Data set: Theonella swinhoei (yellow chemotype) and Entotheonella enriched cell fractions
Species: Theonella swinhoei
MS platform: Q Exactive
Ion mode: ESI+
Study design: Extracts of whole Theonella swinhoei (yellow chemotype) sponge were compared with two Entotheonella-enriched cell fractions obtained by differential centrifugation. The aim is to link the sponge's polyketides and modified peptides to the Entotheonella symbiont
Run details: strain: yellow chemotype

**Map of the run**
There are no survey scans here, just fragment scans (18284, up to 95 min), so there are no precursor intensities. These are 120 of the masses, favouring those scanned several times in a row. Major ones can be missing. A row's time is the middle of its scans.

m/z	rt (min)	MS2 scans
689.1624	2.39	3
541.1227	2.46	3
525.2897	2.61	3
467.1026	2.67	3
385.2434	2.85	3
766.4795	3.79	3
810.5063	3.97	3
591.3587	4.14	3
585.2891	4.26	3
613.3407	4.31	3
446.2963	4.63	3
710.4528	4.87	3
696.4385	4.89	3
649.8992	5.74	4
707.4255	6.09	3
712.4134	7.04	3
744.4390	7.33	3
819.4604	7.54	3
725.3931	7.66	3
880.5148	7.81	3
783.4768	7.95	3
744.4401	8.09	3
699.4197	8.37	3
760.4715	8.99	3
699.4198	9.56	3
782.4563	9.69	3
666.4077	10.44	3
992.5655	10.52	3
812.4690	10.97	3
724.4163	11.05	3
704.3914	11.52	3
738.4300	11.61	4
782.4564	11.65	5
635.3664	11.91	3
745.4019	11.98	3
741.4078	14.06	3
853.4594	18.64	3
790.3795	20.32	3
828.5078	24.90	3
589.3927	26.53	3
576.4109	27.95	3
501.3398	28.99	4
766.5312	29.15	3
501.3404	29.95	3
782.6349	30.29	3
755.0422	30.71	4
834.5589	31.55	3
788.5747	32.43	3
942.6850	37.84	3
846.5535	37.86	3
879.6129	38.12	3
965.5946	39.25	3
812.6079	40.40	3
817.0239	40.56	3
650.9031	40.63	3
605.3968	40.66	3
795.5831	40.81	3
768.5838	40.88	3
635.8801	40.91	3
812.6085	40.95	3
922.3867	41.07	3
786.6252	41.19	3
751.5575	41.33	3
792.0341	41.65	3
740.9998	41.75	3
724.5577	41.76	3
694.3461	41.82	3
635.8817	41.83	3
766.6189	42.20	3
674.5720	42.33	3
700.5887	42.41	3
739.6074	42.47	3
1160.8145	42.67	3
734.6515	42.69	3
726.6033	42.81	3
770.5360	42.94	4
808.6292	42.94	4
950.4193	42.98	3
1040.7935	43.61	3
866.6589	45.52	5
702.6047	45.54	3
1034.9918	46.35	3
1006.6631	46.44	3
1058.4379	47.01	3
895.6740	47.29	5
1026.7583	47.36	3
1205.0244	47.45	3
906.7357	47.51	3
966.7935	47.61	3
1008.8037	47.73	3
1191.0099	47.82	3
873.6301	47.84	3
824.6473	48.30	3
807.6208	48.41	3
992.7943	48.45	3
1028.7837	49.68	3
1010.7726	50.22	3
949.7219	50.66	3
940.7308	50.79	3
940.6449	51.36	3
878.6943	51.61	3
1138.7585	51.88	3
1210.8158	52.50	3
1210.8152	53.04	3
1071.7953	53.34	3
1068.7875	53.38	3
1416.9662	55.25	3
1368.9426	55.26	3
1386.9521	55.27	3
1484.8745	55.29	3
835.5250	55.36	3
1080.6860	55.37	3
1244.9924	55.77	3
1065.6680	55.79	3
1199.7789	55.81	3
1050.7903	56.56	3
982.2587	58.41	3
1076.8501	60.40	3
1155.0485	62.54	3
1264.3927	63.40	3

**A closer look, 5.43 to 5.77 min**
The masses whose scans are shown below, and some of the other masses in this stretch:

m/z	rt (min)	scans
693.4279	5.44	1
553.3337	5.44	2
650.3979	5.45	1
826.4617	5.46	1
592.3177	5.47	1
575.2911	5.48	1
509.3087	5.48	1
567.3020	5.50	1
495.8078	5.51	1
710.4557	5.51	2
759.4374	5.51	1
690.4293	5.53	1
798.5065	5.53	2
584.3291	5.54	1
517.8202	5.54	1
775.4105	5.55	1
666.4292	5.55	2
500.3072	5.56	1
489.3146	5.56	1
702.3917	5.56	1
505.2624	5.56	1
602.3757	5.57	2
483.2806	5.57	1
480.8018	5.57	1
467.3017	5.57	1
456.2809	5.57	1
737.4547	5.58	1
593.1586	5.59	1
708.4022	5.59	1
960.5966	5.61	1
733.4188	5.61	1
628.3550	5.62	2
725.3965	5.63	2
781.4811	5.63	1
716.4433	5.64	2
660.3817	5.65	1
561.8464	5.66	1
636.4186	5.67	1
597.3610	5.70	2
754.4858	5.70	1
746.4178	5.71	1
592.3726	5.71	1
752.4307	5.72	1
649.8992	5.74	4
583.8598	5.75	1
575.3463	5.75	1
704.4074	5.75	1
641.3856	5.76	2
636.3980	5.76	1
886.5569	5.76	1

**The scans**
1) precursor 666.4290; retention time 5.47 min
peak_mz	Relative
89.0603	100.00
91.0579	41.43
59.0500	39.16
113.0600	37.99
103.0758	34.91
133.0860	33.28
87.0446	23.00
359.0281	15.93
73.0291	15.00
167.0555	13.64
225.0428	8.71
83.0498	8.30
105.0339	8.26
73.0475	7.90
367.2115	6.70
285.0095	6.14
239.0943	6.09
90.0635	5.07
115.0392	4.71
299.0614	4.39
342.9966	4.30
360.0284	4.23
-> Small ions: 89.0603 C4H9O2+, 87.0446 C4H7O2+, 73.0291 C3H5O2+, 59.0500 C3H7O+. Often a marker: 89.0603 (polyethylene glycol unit); isomers are possible. No confident formula. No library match.

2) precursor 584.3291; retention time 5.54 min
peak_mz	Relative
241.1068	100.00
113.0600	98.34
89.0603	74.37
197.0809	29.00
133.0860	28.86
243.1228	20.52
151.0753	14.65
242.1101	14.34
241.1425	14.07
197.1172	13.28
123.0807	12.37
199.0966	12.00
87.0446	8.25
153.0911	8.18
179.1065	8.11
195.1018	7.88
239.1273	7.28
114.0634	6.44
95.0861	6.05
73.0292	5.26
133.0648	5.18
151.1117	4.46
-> Small ions: 89.0603 C4H9O2+, 87.0446 C4H7O2+, 73.0292 C3H5O2+. Often a marker: 89.0603 (polyethylene glycol unit); isomers are possible. Tentative formulas, best first: C26H50NO13+, score 0.10. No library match.

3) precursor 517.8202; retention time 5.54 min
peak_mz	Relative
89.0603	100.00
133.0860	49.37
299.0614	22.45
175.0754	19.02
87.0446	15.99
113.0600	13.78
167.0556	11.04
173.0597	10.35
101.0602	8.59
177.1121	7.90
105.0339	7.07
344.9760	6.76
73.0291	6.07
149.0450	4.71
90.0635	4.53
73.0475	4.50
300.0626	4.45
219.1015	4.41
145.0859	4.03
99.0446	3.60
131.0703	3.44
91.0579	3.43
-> Small ions: 89.0603 C4H9O2+, 87.0446 C4H7O2+, 73.0291 C3H5O2+. Often a marker: 89.0603 (polyethylene glycol unit); isomers are possible. No confident formula. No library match.

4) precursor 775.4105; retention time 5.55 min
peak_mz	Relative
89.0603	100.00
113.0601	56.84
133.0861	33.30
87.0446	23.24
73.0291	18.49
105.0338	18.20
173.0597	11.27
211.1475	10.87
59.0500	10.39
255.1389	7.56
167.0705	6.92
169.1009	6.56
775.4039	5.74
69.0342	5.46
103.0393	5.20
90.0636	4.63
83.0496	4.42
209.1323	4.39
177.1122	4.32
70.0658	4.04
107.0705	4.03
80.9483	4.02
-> C33H68KO17+; most likely C33H68O17 as [M+K]+. No structure assigned. Another ion of the same compound would help confirm this. Estimated probability 0.71.
Peaks: 775.4039 C33H68KO17+ (precursor); 177.1122 C8H17O4+; 167.0705 C9H11O3+; 113.0601 C6H9O2+; 107.0705 C4H11O3+; 105.0338 C7H5O+; 103.0393 C4H7O3+; 89.0603 C4H9O2+; 87.0446 C4H7O2+; 83.0496 C5H7O+; 73.0291 C3H5O2+; 69.0342 C4H5O+; 59.0500 C3H7O+

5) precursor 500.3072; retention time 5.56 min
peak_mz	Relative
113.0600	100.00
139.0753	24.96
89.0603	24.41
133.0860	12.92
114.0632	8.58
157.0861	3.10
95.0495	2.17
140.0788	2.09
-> C22H46NO11+; most likely C22H42O11 as [M+NH4]+. No structure assigned. Estimated probability 0.73.
Candidates for C22H42O11 [M+NH4]+, with the chance of each: C=C(C)C(=O)OCCOCCOCCOCCOCCOCCOCCOCCOCCO 0.30; something else 0.70
Peaks: 139.0753 C8H11O2+; 113.0600 C6H9O2+; 89.0603 C4H9O2+

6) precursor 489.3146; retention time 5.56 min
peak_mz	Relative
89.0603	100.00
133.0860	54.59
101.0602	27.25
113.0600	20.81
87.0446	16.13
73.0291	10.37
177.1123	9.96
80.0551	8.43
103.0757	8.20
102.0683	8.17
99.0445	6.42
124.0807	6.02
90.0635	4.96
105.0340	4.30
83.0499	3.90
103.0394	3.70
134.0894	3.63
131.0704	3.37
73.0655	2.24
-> Small ions: 89.0603 C4H9O2+, 87.0446 C4H7O2+, 73.0291 C3H5O2+. Often a marker: 89.0603 (polyethylene glycol unit); isomers are possible. No confident formula. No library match.

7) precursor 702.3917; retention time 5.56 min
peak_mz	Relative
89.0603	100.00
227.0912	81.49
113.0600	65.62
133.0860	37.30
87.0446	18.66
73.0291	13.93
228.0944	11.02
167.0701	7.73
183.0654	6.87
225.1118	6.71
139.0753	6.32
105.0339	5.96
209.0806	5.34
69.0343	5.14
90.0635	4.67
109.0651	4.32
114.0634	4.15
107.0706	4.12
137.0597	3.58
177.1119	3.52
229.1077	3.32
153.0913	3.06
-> Small ions: 89.0603 C4H9O2+, 87.0446 C4H7O2+, 73.0291 C3H5O2+. Often a marker: 89.0603 (polyethylene glycol unit); isomers are possible. No confident formula. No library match.

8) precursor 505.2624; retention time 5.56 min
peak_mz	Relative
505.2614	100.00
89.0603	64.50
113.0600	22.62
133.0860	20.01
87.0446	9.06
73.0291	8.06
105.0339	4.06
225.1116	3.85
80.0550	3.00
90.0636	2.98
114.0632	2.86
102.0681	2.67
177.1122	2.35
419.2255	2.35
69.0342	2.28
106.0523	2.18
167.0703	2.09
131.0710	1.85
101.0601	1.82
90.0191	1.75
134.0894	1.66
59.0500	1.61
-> C22H42NaO11+; most likely C22H42O11 as [M+Na]+. No structure assigned. Another ion of the same compound would help confirm this. Estimated probability 0.90.
Peaks: 505.2614 C22H42NaO11+ (precursor); 113.0600 C6H9O2+; 105.0339 C7H5O+; 89.0603 C4H9O2+; 87.0446 C4H7O2+; 73.0291 C3H5O2+

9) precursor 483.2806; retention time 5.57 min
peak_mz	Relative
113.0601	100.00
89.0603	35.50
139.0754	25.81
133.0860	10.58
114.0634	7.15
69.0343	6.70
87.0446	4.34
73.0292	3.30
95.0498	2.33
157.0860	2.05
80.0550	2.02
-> Composition C22H43O11+; not identified further. Estimated probability 0.96.
Peaks: 139.0754 C8H11O2+; 113.0601 C6H9O2+; 89.0603 C4H9O2+; 87.0446 C4H7O2+; 69.0343 C4H5O+

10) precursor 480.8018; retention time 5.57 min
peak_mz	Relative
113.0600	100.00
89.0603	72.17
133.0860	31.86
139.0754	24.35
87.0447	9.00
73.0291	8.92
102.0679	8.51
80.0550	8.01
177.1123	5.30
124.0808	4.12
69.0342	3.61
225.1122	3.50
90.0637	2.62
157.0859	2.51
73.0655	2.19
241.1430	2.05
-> Small ions: 89.0603 C4H9O2+, 87.0447 C4H7O2+, 73.0291 C3H5O2+. Often a marker: 89.0603 (polyethylene glycol unit); isomers are possible. No confident formula. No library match.

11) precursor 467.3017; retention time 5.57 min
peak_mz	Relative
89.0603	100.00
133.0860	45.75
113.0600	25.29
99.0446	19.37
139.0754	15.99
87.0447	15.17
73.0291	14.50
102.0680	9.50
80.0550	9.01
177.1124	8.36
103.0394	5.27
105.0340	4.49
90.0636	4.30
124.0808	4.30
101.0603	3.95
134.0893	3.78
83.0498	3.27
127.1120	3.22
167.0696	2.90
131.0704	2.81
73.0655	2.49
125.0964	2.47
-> Small ions: 103.0394 C4H7O3+, 89.0603 C4H9O2+, 87.0447 C4H7O2+, 73.0291 C3H5O2+. Often a marker: 89.0603 (polyethylene glycol unit); isomers are possible. Tentative formulas, best first: C26H43O7+, score 0.29. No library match.

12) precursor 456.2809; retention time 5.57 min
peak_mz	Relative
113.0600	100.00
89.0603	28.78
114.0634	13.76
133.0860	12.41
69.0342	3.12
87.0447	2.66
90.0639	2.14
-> Tentatively C=C(C)C(=O)OCCOCCOCCOCCOCCOCCOCCOCCO or a related isomer (C20H38O10, [M+NH4]+). Estimated probability 0.51.
Candidates for C20H38O10 [M+NH4]+, with the chance of each: C=C(C)C(=O)OCCOCCOCCOCCOCCOCCOCCOCCO 0.38; C#COCCOCCOCCOCCOCCOCCOCCOCCOCCO 0.04; something else 0.58
Peaks: 113.0600 C6H9O2+; 89.0603 C4H9O2+

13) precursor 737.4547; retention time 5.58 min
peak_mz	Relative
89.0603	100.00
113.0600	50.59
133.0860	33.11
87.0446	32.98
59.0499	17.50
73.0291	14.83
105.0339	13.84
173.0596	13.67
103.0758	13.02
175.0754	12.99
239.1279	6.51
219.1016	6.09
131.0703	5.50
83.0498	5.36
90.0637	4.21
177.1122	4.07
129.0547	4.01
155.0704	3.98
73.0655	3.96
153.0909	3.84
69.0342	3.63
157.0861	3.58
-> Best ion formula, uncertain: C33H69O17+. Another ion of the same compound would help confirm this. Estimated probability 0.81.
Peaks: 239.1279 C13H19O4+; 219.1016 C13H15O3+; 177.1122 C8H17O4+; 175.0754 C11H11O2+; 131.0703 C6H11O3+; 129.0547 C6H9O3+; 113.0600 C6H9O2+; 105.0339 C7H5O+; 103.0758 C5H11O2+; 89.0603 C4H9O2+; 87.0446 C4H7O2+; 83.0498 C5H7O+; 73.0291 C3H5O2+; 59.0499 C3H7O+

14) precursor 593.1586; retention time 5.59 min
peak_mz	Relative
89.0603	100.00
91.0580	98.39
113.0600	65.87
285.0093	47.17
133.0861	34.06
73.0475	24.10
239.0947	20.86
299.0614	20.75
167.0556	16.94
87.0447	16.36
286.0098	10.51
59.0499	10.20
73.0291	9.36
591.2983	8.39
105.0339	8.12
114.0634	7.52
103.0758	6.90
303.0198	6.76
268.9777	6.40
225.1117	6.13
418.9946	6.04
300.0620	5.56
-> Small ions: 89.0603 C4H9O2+, 87.0447 C4H7O2+, 73.0291 C3H5O2+, 59.0499 C3H7O+. Often a marker: 89.0603 (polyethylene glycol unit); isomers are possible. No confident formula. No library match.

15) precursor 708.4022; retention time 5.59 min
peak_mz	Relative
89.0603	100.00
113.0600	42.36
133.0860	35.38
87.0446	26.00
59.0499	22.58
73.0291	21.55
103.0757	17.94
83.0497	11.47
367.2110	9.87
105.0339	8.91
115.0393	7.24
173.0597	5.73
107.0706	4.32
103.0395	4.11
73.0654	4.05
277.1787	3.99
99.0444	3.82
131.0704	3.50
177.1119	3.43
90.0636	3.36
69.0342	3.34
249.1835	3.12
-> Small ions: 89.0603 C4H9O2+, 87.0446 C4H7O2+, 73.0291 C3H5O2+, 59.0499 C3H7O+. Often a marker: 89.0603 (polyethylene glycol unit); isomers are possible. No confident formula. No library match.

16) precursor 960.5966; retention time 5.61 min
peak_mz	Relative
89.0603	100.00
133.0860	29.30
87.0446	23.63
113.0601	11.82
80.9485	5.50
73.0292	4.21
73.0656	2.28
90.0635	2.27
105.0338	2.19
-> Likely OCCOCCOCCOCCOCCOCCOCCOCCOCCOCCOCCOCCOCCOCCOCCOCCOCCOCCOCCOCCOCCO (C42H86O22, [M+NH4]+). Estimated probability 0.76.
Candidates for C42H86O22 [M+NH4]+, with the chance of each: OCCOCCOCCOCCOCCOCCOCCOCCOCCOCCOCCOCCOCCOCCOCCOCCOCCOCCOCCOCCOCCO 0.76; something else 0.24
Peaks: 113.0601 C6H9O2+; 89.0603 C4H9O2+ (*CCOCCO); 87.0446 C4H7O2+; 73.0292 C3H5O2+

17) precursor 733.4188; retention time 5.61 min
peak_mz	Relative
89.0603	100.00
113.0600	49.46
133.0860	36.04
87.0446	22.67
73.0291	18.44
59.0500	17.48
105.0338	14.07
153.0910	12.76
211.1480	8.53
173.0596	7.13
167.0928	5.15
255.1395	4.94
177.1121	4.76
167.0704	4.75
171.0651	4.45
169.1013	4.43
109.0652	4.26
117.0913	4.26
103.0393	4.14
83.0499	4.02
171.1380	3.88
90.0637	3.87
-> Small ions: 89.0603 C4H9O2+, 87.0446 C4H7O2+, 73.0291 C3H5O2+, 59.0500 C3H7O+. Often a marker: 89.0603 (polyethylene glycol unit); isomers are possible. No confident formula. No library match.

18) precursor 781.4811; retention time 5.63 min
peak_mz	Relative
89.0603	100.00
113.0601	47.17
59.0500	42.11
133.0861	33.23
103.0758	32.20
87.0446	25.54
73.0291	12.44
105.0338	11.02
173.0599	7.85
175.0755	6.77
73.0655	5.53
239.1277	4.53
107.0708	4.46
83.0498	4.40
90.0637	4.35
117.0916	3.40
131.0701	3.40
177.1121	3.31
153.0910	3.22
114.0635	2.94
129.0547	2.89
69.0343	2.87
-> Likely COCCOCCOCCOCCOCCOCCOCCOCCOCCOCCOCCOCCOCCOCCOCCOCCOCCO (C35H72O18, [M+H]+). Estimated probability 0.71.
Peaks: 239.1277 C13H19O4+; 175.0755 C11H11O2+; 113.0601 C6H9O2+; 107.0708 C4H11O3+ (*OCCOCCO); 105.0338 C7H5O+; 103.0758 C5H11O2+ (*CCOCCOC); 89.0603 C4H9O2+; 87.0446 C4H7O2+; 83.0498 C5H7O+; 73.0655 C4H9O+; 73.0291 C3H5O2+; 59.0500 C3H7O+

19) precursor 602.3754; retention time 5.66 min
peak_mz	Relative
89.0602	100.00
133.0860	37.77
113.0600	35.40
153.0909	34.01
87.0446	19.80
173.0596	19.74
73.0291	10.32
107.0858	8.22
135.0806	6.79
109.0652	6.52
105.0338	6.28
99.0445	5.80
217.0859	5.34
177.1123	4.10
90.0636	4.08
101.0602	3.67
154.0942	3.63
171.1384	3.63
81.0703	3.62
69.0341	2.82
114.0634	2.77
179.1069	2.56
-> Small ions: 89.0602 C4H9O2+, 87.0446 C4H7O2+, 73.0291 C3H5O2+. Often a marker: 89.0602 (polyethylene glycol unit); isomers are possible. No confident formula. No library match.

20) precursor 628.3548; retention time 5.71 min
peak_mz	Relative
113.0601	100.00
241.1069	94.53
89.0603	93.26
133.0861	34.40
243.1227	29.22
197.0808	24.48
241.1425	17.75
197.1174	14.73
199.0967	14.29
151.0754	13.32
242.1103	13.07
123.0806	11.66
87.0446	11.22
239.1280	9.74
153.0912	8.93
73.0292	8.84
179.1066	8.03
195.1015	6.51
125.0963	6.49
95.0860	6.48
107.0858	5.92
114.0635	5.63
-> Small ions: 89.0603 C4H9O2+, 87.0446 C4H7O2+, 73.0292 C3H5O2+. Often a marker: 89.0603 (polyethylene glycol unit); isomers are possible. No confident formula. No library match.

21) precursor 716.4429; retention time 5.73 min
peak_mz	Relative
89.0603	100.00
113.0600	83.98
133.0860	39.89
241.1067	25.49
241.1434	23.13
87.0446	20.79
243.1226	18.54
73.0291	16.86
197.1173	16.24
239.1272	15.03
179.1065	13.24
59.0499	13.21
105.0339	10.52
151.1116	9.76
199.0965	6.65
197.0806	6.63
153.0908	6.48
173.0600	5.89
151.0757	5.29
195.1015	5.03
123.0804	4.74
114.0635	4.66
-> Small ions: 89.0603 C4H9O2+, 87.0446 C4H7O2+, 73.0291 C3H5O2+, 59.0499 C3H7O+. Often a marker: 89.0603 (polyethylene glycol unit); isomers are possible. Tentative formulas, best first: C33H66NO15+, score 0.12. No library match.

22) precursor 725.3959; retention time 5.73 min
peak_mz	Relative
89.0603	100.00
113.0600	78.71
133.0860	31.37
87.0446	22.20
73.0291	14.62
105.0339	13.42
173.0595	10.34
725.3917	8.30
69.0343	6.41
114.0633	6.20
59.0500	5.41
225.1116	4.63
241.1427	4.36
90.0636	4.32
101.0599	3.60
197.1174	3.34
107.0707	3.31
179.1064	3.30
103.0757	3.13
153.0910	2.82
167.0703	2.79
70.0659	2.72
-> [M+Na]+ of C32H62O16; best candidate, uncertain: C=C(C)C(=O)OCCOCCOCCOCCOCCOCCOCCOCCOCCOCCOCCOCCOCCOCCO. Another ion of the same compound would help confirm this. Estimated probability 0.53.
Peaks: 725.3917 C32H62NaO16+ (precursor); 113.0600 C6H9O2+; 105.0339 C7H5O+; 89.0603 C4H9O2+; 87.0446 C4H7O2+; 73.0291 C3H5O2+; 69.0343 C4H5O+; 59.0500 C3H7O+

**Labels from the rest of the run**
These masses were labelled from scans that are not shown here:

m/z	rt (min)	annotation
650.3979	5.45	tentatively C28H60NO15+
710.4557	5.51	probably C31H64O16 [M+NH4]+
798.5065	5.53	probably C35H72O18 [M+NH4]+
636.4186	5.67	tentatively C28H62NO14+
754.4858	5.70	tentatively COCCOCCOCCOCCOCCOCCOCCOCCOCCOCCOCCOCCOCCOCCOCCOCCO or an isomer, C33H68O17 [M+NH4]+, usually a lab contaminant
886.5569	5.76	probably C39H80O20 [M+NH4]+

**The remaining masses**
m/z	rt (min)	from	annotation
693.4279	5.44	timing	probably [M+H]+ of the molecule that gives 710.4557 (C31H64O16)
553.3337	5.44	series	likely an ethoxylated polymer, one of a series with steps of C2H4O
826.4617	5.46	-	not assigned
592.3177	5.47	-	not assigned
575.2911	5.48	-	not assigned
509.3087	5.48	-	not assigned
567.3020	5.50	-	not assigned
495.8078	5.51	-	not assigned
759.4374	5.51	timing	probably [M+Na]+ of the molecule that gives 775.4105 (C33H68O17)
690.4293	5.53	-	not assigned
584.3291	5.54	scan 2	not assigned
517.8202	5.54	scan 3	not assigned
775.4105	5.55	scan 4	probably C33H68O17 [M+K]+
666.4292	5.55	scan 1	not assigned
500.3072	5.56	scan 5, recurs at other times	probably C22H42O11 [M+NH4]+ (perhaps background, or a peak's tail)
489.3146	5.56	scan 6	not assigned
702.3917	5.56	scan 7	not assigned
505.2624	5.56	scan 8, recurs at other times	probably C22H42O11 [M+Na]+ (perhaps background, or a peak's tail)
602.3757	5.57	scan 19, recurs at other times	not assigned (perhaps background, or a peak's tail)
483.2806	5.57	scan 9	C22H43O11+
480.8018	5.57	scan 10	not assigned
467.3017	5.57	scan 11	not assigned
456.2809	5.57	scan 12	tentatively C=C(C)C(=O)OCCOCCOCCOCCOCCOCCOCCOCCO or an isomer, C20H38O10 [M+NH4]+, usually a lab contaminant
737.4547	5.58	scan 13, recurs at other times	tentatively C33H69O17+ (perhaps background, or a peak's tail)
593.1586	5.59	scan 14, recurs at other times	not assigned (perhaps background, or a peak's tail)
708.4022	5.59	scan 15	not assigned
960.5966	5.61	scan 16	likely OCCOCCOCCOCCOCCOCCOCCOCCOCCOCCOCCOCCOCCOCCOCCOCCOCCOCCOCCOCCOCCO, C42H86O22 [M+NH4]+, usually a lab contaminant
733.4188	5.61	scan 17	not assigned
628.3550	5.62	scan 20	not assigned
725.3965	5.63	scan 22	tentatively C=C(C)C(=O)OCCOCCOCCOCCOCCOCCOCCOCCOCCOCCOCCOCCOCCOCCO, C32H62O16 [M+Na]+, usually a lab contaminant
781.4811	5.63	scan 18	likely COCCOCCOCCOCCOCCOCCOCCOCCOCCOCCOCCOCCOCCOCCOCCOCCOCCO, C35H72O18 [M+H]+, usually a lab contaminant
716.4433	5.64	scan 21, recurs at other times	not assigned (perhaps background, or a peak's tail)
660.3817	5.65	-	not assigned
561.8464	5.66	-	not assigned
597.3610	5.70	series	likely an ethoxylated polymer, one of a series with steps of C2H4O
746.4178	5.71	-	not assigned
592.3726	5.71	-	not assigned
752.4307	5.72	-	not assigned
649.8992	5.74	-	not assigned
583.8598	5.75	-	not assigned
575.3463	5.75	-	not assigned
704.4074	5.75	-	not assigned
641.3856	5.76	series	likely an ethoxylated polymer, one of a series with steps of C2H4O
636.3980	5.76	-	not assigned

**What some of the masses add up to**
- At 5.51 min, 2 masses probably come from one molecule, C31H64O16: 710.4557 [M+NH4]+ and 693.4279 [M+H]+.
- At 5.55 min, 2 masses probably come from one molecule, C33H68O17: 775.4105 [M+K]+ and 759.4374 [M+Na]+.